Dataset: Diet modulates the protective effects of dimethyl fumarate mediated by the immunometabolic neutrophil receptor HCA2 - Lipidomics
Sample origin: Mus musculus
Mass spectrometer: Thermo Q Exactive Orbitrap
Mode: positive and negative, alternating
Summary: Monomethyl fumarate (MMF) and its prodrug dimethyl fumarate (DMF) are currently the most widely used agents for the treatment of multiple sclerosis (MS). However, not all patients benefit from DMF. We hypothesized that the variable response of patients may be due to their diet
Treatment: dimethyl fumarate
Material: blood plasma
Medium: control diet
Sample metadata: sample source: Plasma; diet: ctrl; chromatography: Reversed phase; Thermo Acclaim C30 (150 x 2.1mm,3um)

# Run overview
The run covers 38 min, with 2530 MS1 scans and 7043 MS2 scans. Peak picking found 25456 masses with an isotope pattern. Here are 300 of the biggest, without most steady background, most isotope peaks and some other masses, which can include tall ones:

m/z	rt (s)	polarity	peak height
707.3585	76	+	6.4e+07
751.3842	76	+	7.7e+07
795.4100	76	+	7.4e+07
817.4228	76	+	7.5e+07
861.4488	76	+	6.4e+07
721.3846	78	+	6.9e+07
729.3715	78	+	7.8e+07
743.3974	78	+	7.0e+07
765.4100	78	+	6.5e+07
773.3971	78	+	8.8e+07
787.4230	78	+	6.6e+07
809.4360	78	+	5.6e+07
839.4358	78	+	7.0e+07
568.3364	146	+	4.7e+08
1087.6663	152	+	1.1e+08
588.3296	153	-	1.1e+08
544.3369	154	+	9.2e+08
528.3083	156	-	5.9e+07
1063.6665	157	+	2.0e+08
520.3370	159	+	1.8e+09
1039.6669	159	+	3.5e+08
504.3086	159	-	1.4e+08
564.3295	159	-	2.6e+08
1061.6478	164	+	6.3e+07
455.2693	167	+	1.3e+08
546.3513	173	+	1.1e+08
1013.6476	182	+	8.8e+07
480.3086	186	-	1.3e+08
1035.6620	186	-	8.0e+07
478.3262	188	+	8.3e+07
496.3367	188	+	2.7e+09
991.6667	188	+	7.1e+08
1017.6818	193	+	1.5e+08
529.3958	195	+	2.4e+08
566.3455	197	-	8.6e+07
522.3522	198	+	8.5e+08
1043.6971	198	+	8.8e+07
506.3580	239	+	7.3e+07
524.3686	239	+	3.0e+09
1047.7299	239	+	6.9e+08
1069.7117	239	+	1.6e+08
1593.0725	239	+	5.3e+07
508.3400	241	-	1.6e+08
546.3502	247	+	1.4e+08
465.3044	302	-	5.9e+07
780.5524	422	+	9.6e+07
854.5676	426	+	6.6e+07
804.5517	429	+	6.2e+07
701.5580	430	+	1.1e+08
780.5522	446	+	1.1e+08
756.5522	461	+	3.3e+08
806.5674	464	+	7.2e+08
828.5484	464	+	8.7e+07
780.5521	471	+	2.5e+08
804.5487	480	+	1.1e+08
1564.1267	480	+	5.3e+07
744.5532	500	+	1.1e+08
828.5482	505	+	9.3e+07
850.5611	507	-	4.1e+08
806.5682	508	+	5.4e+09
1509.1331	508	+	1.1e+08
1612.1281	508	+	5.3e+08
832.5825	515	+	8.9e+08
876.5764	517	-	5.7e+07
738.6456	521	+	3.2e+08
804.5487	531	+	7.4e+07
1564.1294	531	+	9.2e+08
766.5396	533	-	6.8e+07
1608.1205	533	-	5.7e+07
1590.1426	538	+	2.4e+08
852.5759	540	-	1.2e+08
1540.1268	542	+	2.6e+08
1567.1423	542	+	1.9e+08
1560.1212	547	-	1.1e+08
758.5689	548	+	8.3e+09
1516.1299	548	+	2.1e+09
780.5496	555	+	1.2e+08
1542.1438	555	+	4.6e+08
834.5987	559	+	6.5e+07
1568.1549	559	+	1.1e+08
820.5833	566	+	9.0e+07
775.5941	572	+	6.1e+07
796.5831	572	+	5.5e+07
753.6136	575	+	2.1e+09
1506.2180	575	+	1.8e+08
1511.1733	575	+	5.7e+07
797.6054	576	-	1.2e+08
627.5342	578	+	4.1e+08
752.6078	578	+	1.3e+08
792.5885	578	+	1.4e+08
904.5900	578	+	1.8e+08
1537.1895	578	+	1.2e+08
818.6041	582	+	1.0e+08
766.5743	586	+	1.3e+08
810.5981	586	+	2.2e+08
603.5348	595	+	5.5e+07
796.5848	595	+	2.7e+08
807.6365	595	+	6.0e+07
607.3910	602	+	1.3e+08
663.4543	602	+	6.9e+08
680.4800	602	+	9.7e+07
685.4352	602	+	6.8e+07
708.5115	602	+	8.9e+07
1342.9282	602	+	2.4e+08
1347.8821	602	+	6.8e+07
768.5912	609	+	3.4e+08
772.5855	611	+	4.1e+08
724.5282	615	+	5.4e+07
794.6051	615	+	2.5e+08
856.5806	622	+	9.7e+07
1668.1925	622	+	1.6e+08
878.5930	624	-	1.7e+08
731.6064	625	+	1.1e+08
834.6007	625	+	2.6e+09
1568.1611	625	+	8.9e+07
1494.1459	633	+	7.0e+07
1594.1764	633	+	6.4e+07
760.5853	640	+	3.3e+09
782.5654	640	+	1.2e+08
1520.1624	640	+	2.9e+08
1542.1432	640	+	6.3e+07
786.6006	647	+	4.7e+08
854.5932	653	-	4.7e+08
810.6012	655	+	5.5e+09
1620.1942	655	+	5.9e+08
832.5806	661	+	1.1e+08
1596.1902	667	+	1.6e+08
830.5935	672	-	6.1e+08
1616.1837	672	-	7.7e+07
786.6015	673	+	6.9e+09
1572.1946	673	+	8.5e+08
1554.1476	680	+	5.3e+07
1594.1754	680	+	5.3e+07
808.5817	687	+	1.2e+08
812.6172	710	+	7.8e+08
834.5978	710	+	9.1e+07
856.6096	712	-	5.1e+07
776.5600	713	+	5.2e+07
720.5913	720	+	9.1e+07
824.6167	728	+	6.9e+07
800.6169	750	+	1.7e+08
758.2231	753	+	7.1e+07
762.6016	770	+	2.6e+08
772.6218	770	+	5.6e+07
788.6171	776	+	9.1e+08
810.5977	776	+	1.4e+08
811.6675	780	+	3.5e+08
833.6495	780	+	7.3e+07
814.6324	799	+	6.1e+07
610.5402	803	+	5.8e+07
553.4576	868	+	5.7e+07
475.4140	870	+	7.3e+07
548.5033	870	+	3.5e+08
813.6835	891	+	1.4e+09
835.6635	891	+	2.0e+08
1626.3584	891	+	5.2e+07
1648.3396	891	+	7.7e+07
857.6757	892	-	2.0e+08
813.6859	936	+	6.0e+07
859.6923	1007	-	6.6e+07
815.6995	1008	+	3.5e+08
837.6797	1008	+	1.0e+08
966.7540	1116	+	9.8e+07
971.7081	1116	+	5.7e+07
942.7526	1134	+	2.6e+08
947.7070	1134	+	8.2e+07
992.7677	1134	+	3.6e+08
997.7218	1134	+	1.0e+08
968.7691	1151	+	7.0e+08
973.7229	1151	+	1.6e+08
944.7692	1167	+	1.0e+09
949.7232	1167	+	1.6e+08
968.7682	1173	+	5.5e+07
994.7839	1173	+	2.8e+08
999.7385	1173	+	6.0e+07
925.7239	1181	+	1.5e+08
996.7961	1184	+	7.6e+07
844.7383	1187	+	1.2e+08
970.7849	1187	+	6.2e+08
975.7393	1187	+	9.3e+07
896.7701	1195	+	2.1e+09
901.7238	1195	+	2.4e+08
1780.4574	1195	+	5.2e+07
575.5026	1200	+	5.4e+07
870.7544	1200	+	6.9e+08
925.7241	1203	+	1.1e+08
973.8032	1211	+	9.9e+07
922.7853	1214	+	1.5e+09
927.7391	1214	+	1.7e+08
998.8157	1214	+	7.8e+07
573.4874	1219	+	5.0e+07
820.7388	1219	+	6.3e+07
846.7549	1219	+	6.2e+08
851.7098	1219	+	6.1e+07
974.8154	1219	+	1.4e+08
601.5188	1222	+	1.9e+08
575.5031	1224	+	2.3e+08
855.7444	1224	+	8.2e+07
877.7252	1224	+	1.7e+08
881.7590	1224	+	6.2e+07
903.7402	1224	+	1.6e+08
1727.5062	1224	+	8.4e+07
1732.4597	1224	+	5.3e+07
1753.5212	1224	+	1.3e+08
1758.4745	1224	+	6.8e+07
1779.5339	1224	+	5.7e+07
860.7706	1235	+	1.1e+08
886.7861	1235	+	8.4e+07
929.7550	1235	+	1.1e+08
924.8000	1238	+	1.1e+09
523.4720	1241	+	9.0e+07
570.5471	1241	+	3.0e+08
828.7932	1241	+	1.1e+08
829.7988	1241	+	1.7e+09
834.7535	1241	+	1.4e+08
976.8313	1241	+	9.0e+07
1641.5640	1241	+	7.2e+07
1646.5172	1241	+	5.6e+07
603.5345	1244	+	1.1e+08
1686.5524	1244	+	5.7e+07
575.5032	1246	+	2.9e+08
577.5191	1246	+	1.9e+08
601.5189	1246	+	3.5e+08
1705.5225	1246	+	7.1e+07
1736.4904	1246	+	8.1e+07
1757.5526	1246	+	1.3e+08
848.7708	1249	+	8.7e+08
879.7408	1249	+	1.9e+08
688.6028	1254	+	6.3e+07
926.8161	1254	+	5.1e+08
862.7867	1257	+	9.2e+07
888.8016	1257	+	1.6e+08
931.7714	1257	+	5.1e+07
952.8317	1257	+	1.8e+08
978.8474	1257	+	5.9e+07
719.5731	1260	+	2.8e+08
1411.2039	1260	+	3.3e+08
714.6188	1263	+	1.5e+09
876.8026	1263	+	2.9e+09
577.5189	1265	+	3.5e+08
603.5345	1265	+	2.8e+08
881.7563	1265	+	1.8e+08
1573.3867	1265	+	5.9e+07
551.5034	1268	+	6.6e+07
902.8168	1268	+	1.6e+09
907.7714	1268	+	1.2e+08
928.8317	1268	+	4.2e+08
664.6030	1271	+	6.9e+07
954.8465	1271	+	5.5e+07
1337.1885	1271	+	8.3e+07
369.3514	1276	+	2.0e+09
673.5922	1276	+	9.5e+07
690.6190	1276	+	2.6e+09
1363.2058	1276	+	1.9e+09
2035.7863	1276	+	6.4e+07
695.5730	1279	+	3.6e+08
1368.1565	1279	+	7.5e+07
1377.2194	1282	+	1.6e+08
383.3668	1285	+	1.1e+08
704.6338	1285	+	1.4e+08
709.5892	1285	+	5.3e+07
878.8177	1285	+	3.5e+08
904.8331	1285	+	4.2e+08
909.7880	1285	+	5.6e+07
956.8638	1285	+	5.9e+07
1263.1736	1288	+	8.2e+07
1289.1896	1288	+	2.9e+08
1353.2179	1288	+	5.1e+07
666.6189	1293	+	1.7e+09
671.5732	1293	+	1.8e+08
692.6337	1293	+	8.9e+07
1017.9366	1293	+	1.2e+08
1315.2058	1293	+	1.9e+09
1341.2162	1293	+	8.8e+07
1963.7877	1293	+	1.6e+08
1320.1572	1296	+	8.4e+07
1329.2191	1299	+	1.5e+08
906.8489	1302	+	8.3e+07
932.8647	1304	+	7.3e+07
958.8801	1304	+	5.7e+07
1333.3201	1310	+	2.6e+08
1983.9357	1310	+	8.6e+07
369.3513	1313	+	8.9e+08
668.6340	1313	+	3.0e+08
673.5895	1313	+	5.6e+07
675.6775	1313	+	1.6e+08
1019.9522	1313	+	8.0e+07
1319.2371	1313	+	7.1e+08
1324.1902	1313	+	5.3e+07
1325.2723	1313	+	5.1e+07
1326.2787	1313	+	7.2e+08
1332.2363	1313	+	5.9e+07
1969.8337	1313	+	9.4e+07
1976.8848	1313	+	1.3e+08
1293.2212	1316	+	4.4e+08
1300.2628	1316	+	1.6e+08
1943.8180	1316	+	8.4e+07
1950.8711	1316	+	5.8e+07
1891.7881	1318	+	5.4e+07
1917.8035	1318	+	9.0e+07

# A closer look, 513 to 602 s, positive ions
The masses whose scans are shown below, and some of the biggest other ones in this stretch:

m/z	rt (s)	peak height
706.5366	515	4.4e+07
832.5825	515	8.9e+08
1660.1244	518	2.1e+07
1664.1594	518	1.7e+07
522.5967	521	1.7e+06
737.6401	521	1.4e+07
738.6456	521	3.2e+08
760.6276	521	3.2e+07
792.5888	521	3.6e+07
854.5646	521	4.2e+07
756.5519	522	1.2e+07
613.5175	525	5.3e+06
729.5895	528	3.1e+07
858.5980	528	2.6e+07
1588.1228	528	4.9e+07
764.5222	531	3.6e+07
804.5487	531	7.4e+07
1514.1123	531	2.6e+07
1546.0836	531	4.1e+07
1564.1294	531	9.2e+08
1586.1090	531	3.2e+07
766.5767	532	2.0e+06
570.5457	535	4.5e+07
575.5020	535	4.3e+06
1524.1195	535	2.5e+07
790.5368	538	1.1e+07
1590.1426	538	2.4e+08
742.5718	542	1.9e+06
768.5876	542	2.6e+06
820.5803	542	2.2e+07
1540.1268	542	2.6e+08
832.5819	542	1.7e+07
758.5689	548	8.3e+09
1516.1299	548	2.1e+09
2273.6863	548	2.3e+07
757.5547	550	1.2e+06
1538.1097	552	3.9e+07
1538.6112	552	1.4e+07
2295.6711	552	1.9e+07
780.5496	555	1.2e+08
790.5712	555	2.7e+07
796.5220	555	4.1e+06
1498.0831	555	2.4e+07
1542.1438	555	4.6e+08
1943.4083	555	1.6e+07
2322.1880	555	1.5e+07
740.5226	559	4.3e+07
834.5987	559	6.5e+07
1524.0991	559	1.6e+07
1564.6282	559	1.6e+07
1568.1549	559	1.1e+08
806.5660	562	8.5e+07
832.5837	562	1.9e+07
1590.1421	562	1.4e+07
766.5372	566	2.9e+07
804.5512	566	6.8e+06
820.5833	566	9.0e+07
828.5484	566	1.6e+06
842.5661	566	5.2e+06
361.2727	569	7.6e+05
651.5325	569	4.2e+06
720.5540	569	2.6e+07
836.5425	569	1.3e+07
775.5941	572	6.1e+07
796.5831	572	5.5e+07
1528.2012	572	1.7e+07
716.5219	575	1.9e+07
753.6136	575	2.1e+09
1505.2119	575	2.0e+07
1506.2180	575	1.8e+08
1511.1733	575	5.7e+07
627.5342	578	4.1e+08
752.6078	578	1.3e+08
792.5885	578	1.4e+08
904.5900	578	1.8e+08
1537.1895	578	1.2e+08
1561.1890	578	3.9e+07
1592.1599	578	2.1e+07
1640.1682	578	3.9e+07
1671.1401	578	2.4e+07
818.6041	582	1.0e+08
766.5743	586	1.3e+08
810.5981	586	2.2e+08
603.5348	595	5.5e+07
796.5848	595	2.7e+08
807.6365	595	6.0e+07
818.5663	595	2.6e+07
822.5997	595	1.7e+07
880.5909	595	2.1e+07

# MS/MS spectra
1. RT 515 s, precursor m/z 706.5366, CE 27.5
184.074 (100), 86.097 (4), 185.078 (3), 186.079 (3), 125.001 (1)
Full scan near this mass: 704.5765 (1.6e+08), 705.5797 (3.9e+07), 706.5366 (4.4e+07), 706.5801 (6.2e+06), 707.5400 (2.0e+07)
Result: [M+H]+ of PC 30:0, C38H76NO8P (rule-based lipid annotation).
Peak formulas, by exact mass:
184.074 = C5H15NO4P+

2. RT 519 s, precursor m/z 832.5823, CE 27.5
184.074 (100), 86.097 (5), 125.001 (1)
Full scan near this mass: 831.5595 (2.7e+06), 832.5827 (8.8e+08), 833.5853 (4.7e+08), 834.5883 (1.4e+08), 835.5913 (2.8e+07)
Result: Ion C48H83NO8P+, likely [M+H]+ of C48H82NO8P; structure open. (p = 0.99).
Peak formulas, by exact mass:
86.097 = C5H12N+
184.074 = C5H15NO4P+

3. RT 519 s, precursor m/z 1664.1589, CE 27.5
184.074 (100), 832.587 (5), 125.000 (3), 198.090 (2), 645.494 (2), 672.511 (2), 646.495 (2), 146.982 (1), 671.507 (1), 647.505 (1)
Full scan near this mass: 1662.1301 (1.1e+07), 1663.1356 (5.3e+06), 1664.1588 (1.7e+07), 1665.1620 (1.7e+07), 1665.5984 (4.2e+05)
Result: Appears at about the same time as scan 2, and together they fit one molecule, C48H82NO8P, as [M+H]+ there and [2M+H]+ here. Lipid PC 40:7 (C48H82NO8P, [2M+H]+); chains and positions are not fixed. Another ion of the same compound would help confirm this. (p = 0.92).
Peak formulas, by exact mass:
184.074 = C5H15NO4P+

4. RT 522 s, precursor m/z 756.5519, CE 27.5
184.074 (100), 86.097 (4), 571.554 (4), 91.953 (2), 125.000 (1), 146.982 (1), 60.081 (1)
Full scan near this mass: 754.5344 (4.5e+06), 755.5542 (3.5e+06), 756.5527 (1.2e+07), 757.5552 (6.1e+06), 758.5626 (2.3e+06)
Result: phosphatidylcholine; PC 34:3; C42H78NO8P; [M+H]+.
Peak formulas, by exact mass:
86.097 = C5H12N+
184.074 = C5H15NO4P+

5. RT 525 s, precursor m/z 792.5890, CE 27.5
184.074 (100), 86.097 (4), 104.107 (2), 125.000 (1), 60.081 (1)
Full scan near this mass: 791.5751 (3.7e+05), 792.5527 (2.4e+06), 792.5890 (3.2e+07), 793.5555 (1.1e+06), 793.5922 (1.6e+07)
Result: Level 3: PC O-38:6 | C46H82NO7P | [M+H]+.
Peak formulas, by exact mass:
86.097 = C5H12N+
184.074 = C5H15NO4P+

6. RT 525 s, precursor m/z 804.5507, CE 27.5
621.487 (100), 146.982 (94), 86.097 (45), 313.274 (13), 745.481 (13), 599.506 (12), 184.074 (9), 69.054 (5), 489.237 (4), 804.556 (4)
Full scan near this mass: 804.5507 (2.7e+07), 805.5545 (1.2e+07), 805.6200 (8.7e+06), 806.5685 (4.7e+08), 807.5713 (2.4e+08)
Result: Ion C44H80NNaO8P+, likely [M+Na]+ of C44H80NO8P; structure open. (p = 0.92).
Peak formulas, by exact mass:
86.097 = C5H12N+
146.982 = C2H5NaO4P+
313.274 = C19H37O3+
489.237 = C25H39NaO6P+
745.481 = C41H71NaO8P+ (C3H9N lost)
804.556 = C44H80NNaO8P+ (precursor)

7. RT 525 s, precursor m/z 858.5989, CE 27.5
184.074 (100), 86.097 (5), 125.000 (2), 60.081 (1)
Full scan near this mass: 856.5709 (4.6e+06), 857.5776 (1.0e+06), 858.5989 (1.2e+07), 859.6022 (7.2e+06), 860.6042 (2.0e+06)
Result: Ion C50H85NO8P+, likely [M+H]+ of C50H84NO8P; structure open. (p = 0.99).
Peak formulas, by exact mass:
86.097 = C5H12N+
184.074 = C5H15NO4P+

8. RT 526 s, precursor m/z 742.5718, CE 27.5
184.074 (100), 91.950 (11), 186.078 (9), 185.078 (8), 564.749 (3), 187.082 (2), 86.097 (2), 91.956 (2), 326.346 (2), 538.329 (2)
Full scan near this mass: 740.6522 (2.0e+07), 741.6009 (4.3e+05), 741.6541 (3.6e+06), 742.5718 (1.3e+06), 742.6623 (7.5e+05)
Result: Level 3: PC O-34:3 | C42H80NO7P | [M+H]+. Sum composition; the individual chains are not resolved.
Peak formulas, by exact mass:
184.074 = C5H15NO4P+

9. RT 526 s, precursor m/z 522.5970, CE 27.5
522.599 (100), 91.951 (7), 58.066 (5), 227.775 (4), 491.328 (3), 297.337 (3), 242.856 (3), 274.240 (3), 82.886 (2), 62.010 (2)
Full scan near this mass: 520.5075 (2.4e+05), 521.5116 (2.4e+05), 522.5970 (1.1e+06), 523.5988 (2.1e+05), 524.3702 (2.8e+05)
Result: Tentative composition C36H76N+.

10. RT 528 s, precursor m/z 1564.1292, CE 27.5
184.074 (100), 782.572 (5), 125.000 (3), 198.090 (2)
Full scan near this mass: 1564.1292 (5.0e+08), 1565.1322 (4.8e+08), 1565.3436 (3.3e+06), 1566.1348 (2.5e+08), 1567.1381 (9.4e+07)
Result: Probably PC 36:4, C44H80NO8P, as [2M+H]+. Another ion of the same compound would help confirm this. (p = 0.85).
Peak formulas, by exact mass:
184.074 = C5H15NO4P+

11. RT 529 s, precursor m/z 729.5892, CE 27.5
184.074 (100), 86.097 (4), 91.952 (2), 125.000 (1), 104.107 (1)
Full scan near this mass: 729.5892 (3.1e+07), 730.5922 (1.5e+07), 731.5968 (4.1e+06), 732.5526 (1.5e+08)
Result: Level 3: SM 36:2;O2 | C41H81N2O6P | [M+H]+.
Peak formulas, by exact mass:
184.074 = C5H15NO4P+

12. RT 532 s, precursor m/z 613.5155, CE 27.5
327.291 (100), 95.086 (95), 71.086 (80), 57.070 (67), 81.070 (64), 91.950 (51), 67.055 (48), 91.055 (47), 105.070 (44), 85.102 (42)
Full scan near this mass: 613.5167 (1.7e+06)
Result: Tentative composition C40H69O4+.
Peak formulas, by exact mass:
57.070 = C4H9+
67.055 = C5H7+
71.086 = C5H11+
81.070 = C6H9+
85.102 = C6H13+
91.055 = C7H7+
95.086 = C7H11+
105.070 = C8H9+
327.291 = C20H39O3+

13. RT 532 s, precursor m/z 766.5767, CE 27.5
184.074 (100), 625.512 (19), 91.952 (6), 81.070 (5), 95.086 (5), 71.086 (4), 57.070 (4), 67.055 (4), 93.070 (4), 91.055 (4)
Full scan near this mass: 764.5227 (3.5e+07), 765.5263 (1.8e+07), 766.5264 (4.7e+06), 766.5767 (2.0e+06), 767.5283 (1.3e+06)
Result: The ion is C44H81NO7P+. (p = 0.99).
Peak formulas, by exact mass:
57.070 = C4H9+
67.055 = C5H7+
71.086 = C5H11+
81.070 = C6H9+
95.086 = C7H11+
184.074 = C5H15NO4P+

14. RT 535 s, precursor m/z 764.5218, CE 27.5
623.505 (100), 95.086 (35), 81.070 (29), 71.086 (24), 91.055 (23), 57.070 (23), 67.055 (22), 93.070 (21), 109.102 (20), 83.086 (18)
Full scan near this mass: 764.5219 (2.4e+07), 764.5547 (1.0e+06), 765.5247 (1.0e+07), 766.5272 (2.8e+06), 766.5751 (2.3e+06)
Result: Fragments are those of a phosphatidylethanolamine. Mass fits PE 38:6, C43H74NO8P, as [M+H]+.
Peak formulas, by exact mass:
57.070 = C4H9+
67.055 = C5H7+
71.086 = C5H11+
81.070 = C6H9+
83.086 = C6H11+
91.055 = C7H7+
93.070 = C7H9+
95.086 = C7H11+
109.102 = C8H13+
623.505 = C41H67O4+

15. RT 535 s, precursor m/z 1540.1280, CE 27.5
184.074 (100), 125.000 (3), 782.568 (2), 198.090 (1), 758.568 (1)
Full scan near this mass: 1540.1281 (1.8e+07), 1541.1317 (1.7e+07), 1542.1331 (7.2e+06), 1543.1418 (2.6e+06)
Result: Tentative composition C86H161N2O16P2+.
Peak formulas, by exact mass:
184.074 = C5H15NO4P+

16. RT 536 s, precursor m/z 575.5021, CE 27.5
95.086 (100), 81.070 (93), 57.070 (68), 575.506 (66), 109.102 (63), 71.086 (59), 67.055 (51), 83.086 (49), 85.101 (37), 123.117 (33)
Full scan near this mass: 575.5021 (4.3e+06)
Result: Ion C37H67O4+, likely [M+H-H2O]+ of C37H68O5; structure open. (p = 0.95).
Peak formulas, by exact mass:
57.070 = C4H9+
67.055 = C5H7+
71.086 = C5H11+
81.070 = C6H9+
83.086 = C6H11+
85.101 = C6H13+
95.086 = C7H11+
109.102 = C8H13+
123.117 = C9H15+
575.506 = C37H67O4+ (precursor)

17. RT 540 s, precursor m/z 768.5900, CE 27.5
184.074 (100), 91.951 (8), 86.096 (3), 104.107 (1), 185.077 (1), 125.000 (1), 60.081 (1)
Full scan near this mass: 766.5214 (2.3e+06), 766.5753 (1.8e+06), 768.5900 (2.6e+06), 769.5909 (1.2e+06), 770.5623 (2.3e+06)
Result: ether phosphatidylcholine; PC O-36:4; C44H82NO7P; [M+H]+.
Peak formulas, by exact mass:
184.074 = C5H15NO4P+

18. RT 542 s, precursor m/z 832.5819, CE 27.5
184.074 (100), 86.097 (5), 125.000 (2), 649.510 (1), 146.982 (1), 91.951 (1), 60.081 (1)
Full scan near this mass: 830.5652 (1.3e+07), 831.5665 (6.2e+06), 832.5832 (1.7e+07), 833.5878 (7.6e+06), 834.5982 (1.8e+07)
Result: Fragments are those of a phosphatidylcholine. Mass fits PC 40:7, C48H82NO8P, as [M+H]+.
Peak formulas, by exact mass:
86.097 = C5H12N+
184.074 = C5H15NO4P+

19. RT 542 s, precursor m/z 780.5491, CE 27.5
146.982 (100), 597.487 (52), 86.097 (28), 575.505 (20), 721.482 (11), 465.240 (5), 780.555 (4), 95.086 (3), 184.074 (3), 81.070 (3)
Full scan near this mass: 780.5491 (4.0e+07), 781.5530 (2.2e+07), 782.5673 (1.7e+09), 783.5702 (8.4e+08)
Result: Ion C42H80NNaO8P+, likely [M+Na]+ of C42H80NO8P; structure open. (p = 0.98).
Peak formulas, by exact mass:
86.097 = C5H12N+
146.982 = C2H5NaO4P+
465.240 = C23H39NaO6P+
721.482 = C39H71NaO8P+ (C3H9N lost)
780.555 = C42H80NNaO8P+ (precursor)

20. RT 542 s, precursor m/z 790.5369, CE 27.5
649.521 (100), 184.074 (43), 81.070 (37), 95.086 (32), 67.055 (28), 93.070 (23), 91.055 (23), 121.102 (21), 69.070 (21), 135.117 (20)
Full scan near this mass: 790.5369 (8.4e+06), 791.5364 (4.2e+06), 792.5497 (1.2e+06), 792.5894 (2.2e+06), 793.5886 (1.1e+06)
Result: The ion is C45H77NO8P+. (p = 1.00).
Peak formulas, by exact mass:
67.055 = C5H7+
69.070 = C5H9+
81.070 = C6H9+
91.055 = C7H7+
93.070 = C7H9+
95.086 = C7H11+
121.102 = C9H13+
135.117 = C10H15+
184.074 = C5H15NO4P+
649.521 = C43H69O4+

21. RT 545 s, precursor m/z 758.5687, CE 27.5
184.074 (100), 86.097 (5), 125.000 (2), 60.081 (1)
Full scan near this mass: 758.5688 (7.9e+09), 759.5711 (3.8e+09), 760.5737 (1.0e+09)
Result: Lipid PC 34:2 (C42H80NO8P, [M+H]+); chains and positions are not fixed. (p = 0.99).
Peak formulas, by exact mass:
86.097 = C5H12N+
184.074 = C5H15NO4P+

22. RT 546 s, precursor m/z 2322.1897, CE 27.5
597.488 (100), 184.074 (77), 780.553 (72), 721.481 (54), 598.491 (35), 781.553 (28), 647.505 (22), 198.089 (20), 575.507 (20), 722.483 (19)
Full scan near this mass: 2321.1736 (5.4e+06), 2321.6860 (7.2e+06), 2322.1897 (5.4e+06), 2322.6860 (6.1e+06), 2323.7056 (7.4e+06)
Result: Likely multiply charged ion. Another ion of the same compound would help confirm this. (p = 0.90) The spectrum may be mixed.

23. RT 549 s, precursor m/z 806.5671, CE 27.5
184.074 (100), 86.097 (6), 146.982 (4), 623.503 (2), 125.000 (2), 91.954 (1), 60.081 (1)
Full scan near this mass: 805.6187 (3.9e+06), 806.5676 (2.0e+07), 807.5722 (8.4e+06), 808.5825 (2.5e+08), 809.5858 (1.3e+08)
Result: Lipid PC 38:6 (C46H80NO8P, [M+H]+); chains and positions are not fixed. (p = 0.96).
Peak formulas, by exact mass:
86.097 = C5H12N+
184.074 = C5H15NO4P+

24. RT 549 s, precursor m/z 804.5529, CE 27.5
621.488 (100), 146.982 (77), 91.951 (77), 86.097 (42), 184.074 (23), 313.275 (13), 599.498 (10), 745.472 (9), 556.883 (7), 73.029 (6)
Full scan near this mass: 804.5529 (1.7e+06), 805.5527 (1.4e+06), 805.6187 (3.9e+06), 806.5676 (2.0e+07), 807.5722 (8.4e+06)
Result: Probably PC 36:4, C44H80NO8P, as [M+Na]+. (p = 0.77).
Peak formulas, by exact mass:
73.029 = C3H5O2+
86.097 = C5H12N+
146.982 = C2H5NaO4P+
313.275 = C19H37O3+

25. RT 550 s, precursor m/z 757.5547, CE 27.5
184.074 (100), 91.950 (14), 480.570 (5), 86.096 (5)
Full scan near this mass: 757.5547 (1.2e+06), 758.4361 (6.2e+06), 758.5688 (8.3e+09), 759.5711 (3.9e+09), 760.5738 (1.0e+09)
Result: Probably PC 34:3, C42H78NO8P, as [M+H]+. What was isolated is the M+1 isotope of that ion. (p = 0.80) The spectrum may be mixed.

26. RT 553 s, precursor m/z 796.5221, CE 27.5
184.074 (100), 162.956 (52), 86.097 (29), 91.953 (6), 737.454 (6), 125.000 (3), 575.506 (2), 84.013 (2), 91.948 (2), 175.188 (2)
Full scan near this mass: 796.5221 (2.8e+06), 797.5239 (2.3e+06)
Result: Appears at about the same time as scan 19, and together they fit one molecule, C42H80NO8P, as [M+Na]+ there and [M+K]+ here. Probably PC 34:2, C42H80NO8P, as [M+K]+. Another ion of the same compound would help confirm this. (p = 0.76).
Peak formulas, by exact mass:
86.097 = C5H12N+
162.956 = C2H5KO4P+
737.454 = C39H71KO8P+ (C3H9N lost)

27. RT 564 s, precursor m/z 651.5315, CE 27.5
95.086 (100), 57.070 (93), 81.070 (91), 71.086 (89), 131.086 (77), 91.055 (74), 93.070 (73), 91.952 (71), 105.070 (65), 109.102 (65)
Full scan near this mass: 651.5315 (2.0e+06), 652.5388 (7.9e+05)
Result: Tentative composition C43H71O4+.
Peak formulas, by exact mass:
57.070 = C4H9+
71.086 = C5H11+
81.070 = C6H9+
91.055 = C7H7+
93.070 = C7H9+
95.086 = C7H11+
105.070 = C8H9+
109.102 = C8H13+
131.086 = C10H11+

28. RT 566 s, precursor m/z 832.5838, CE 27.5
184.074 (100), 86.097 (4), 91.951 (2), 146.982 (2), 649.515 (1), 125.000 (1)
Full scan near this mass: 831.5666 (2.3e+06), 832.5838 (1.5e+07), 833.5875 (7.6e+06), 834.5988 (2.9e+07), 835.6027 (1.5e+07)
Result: PC 40:7, C48H82NO8P, [M+H]+; phosphatidylcholine by its class-specific fragments.
Peak formulas, by exact mass:
86.097 = C5H12N+
184.074 = C5H15NO4P+

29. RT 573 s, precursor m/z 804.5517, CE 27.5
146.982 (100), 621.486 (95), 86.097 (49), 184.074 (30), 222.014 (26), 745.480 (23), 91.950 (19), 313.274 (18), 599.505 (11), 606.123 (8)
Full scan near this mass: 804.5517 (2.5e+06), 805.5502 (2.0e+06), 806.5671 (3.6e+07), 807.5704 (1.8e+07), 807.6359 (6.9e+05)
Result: Ion C44H80NNaO8P+, likely [M+Na]+ of C44H80NO8P; structure open. (p = 0.92).
Peak formulas, by exact mass:
86.097 = C5H12N+
146.982 = C2H5NaO4P+
222.014 = C4H10NNaO6P+
313.274 = C19H37O3+
745.480 = C41H71NaO8P+ (C3H9N lost)

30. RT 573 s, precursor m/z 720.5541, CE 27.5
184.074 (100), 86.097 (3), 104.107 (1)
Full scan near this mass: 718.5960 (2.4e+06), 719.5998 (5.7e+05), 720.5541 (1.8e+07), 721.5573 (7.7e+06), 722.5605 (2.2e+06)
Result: Ion C39H79NO8P+, likely [M+H]+ of C39H78NO8P; structure open. (p = 0.92). Likely class: Glycerophospholipids.
Peak formulas, by exact mass:
184.074 = C5H15NO4P+

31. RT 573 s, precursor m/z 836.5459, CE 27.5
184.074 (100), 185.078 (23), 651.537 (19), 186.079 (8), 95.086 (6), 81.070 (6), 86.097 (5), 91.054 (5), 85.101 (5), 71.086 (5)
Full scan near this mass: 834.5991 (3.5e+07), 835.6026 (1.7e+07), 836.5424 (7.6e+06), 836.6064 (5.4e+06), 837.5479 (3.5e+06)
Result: Ion C46H79NO10P+, likely [M+H]+ of C46H78NO10P; structure open. (p = 0.97). Likely class: Glycerophospholipids.
Peak formulas, by exact mass:
71.086 = C5H11+
81.070 = C6H9+
85.101 = C6H13+
86.097 = C5H12N+
91.054 = C7H7+
95.086 = C7H11+
184.074 = C5H15NO4P+

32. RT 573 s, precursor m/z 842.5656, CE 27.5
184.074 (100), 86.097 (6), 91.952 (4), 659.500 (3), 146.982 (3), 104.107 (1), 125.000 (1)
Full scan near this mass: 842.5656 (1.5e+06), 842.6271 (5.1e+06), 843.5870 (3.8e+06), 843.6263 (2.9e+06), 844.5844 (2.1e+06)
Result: Tentative composition C47H82NNaO8P+. (p = 0.82) The spectrum may be mixed.
Peak formulas, by exact mass:
86.097 = C5H12N+

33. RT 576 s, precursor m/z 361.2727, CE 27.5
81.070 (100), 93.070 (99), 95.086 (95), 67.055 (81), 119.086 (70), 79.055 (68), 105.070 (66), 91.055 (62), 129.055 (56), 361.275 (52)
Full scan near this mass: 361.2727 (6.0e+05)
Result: Tentative composition C23H37O3+. (p = 0.80).
Peak formulas, by exact mass:
67.055 = C5H7+
79.055 = C6H7+
81.070 = C6H9+
91.055 = C7H7+
93.070 = C7H9+
95.086 = C7H11+
105.070 = C8H9+
119.086 = C9H11+
129.055 = C6H9O3+
361.275 = C23H37O3+ (precursor)

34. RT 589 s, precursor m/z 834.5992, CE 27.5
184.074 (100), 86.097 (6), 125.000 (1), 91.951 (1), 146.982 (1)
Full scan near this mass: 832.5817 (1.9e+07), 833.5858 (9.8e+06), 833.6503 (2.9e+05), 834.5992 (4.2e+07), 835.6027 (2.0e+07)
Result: phosphatidylcholine; PC 40:6; C48H84NO8P; [M+H]+.
Peak formulas, by exact mass:
86.097 = C5H12N+
184.074 = C5H15NO4P+

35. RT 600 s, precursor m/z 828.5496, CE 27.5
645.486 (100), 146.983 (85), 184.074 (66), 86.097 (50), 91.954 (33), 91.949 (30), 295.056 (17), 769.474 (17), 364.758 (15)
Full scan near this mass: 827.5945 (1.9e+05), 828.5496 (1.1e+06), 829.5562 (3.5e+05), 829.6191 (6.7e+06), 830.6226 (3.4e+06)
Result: This mass peaks at the same time as that of scan 23, and the two masses fit one molecule, C46H80NO8P, as [M+H]+ there and [M+Na]+ here. That would make the ion C46H80NNaO8P+.
Peak formulas, by exact mass:
86.097 = C5H12N+
146.983 = C2H5NaO4P+

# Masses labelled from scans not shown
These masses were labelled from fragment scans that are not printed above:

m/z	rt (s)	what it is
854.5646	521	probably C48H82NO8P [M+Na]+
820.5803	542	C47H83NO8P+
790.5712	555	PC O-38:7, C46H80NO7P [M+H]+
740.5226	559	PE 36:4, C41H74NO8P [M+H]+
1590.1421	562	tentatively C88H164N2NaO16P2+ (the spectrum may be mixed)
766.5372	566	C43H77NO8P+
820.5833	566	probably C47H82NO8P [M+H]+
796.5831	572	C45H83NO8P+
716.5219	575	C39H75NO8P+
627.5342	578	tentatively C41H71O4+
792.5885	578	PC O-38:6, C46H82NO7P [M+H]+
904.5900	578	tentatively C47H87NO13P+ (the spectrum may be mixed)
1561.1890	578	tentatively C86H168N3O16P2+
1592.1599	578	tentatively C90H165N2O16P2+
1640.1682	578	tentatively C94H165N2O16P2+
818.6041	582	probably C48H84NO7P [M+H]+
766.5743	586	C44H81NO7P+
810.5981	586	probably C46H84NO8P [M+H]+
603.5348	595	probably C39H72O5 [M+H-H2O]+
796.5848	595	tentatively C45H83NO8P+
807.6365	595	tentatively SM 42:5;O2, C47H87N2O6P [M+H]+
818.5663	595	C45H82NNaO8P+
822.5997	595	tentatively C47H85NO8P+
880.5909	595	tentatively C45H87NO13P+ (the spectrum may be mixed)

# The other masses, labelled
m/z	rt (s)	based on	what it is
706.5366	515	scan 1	PC 30:0, C38H76NO8P [M+H]+
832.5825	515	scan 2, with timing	probably [M+H]+ of the molecule that gives 1664.1594 (likely PC 40:7)
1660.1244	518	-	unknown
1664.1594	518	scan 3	likely PC 40:7, C48H82NO8P [2M+H]+
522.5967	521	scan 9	tentatively C36H76N+
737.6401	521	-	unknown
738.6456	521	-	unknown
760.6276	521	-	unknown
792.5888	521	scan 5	PC O-38:6, C46H82NO7P [M+H]+
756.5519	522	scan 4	PC 34:3, C42H78NO8P [M+H]+
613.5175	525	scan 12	tentatively C40H69O4+
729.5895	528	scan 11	SM 36:2;O2, C41H81N2O6P [M+H]+
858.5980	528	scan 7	probably C50H84NO8P [M+H]+
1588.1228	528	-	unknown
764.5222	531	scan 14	PE 38:6, C43H74NO8P [M+H]+
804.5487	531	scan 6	probably C44H80NO8P [M+Na]+
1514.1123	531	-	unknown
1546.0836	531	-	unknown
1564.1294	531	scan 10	likely PC 36:4, C44H80NO8P [2M+H]+
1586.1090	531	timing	probably [2M+Na]+ of the molecule that gives 1564.1294 (likely PC 36:4)
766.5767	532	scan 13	C44H81NO7P+
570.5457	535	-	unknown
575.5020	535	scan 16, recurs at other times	probably C37H68O5 [M+H-H2O]+ (perhaps background, or a peak's tail)
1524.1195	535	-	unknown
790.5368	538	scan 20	C45H77NO8P+
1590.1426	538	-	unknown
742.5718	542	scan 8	PC O-34:3, C42H80NO7P [M+H]+
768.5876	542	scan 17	PC O-36:4, C44H82NO7P [M+H]+
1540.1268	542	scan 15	tentatively C86H161N2O16P2+
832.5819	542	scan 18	PC 40:7, C48H82NO8P [M+H]+
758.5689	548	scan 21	PC 34:2, C42H80NO8P [M+H]+
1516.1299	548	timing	probably [2M+H]+ of the molecule that gives 758.5689 (PC 34:2)
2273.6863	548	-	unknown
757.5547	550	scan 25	perhaps an isotope peak of C42H79NO8P+
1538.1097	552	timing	probably [2M+Na]+ of the molecule that gives 758.5689 (PC 34:2)
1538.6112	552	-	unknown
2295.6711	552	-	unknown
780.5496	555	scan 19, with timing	probably [M+Na]+ of the molecule that gives 796.5220 (likely PC 34:2)
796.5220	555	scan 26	likely PC 34:2, C42H80NO8P [M+K]+
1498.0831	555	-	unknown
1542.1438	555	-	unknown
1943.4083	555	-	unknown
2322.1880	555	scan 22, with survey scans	probably an isotope peak of 2321.6855
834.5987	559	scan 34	PC 40:6, C48H84NO8P [M+H]+
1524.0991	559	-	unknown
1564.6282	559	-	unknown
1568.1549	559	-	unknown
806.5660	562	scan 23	PC 38:6, C46H80NO8P [M+H]+
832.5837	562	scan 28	PC 40:7, C48H82NO8P [M+H]+
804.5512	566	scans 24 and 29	likely PC 36:4, C44H80NO8P [M+Na]+
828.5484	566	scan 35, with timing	probably [M+Na]+ of the molecule that gives 806.5660 (PC 38:6)
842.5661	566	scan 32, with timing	probably [M+Na]+ of the molecule that gives 820.5833 (C47H82NO8P)
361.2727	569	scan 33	tentatively C23H37O3+
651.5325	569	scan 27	tentatively C43H71O4+
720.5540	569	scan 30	probably C39H78NO8P [M+H]+
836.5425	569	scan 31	probably C46H78NO10P [M+H]+
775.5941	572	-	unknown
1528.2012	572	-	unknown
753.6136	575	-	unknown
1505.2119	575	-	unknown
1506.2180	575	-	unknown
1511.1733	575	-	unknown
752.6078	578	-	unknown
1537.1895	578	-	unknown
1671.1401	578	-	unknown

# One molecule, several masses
- At 518 s, 2 masses probably come from one molecule, likely PC 40:7 (C48H82NO8P): 1664.1594 [2M+H]+ and 832.5825 [M+H]+.
- At 531 s, 2 masses probably come from one molecule, likely PC 36:4 (C44H80NO8P): 1564.1294 [2M+H]+ and 1586.1090 [2M+Na]+.
- At 548 s, 3 masses probably come from one molecule, PC 34:2 (C42H80NO8P): 758.5689 [M+H]+, 1516.1299 [2M+H]+ and 1538.1097 [2M+Na]+.
- At 555 s, 2 masses probably come from one molecule, likely PC 34:2 (C42H80NO8P): 796.5220 [M+K]+ and 780.5496 [M+Na]+.
- At 562 s, 2 masses probably come from one molecule, PC 38:6 (C46H80NO8P): 806.5660 [M+H]+ and 828.5484 [M+Na]+.
- At 566 s, 2 masses probably come from one molecule, C47H82NO8P: 820.5833 [M+H]+ and 842.5661 [M+Na]+.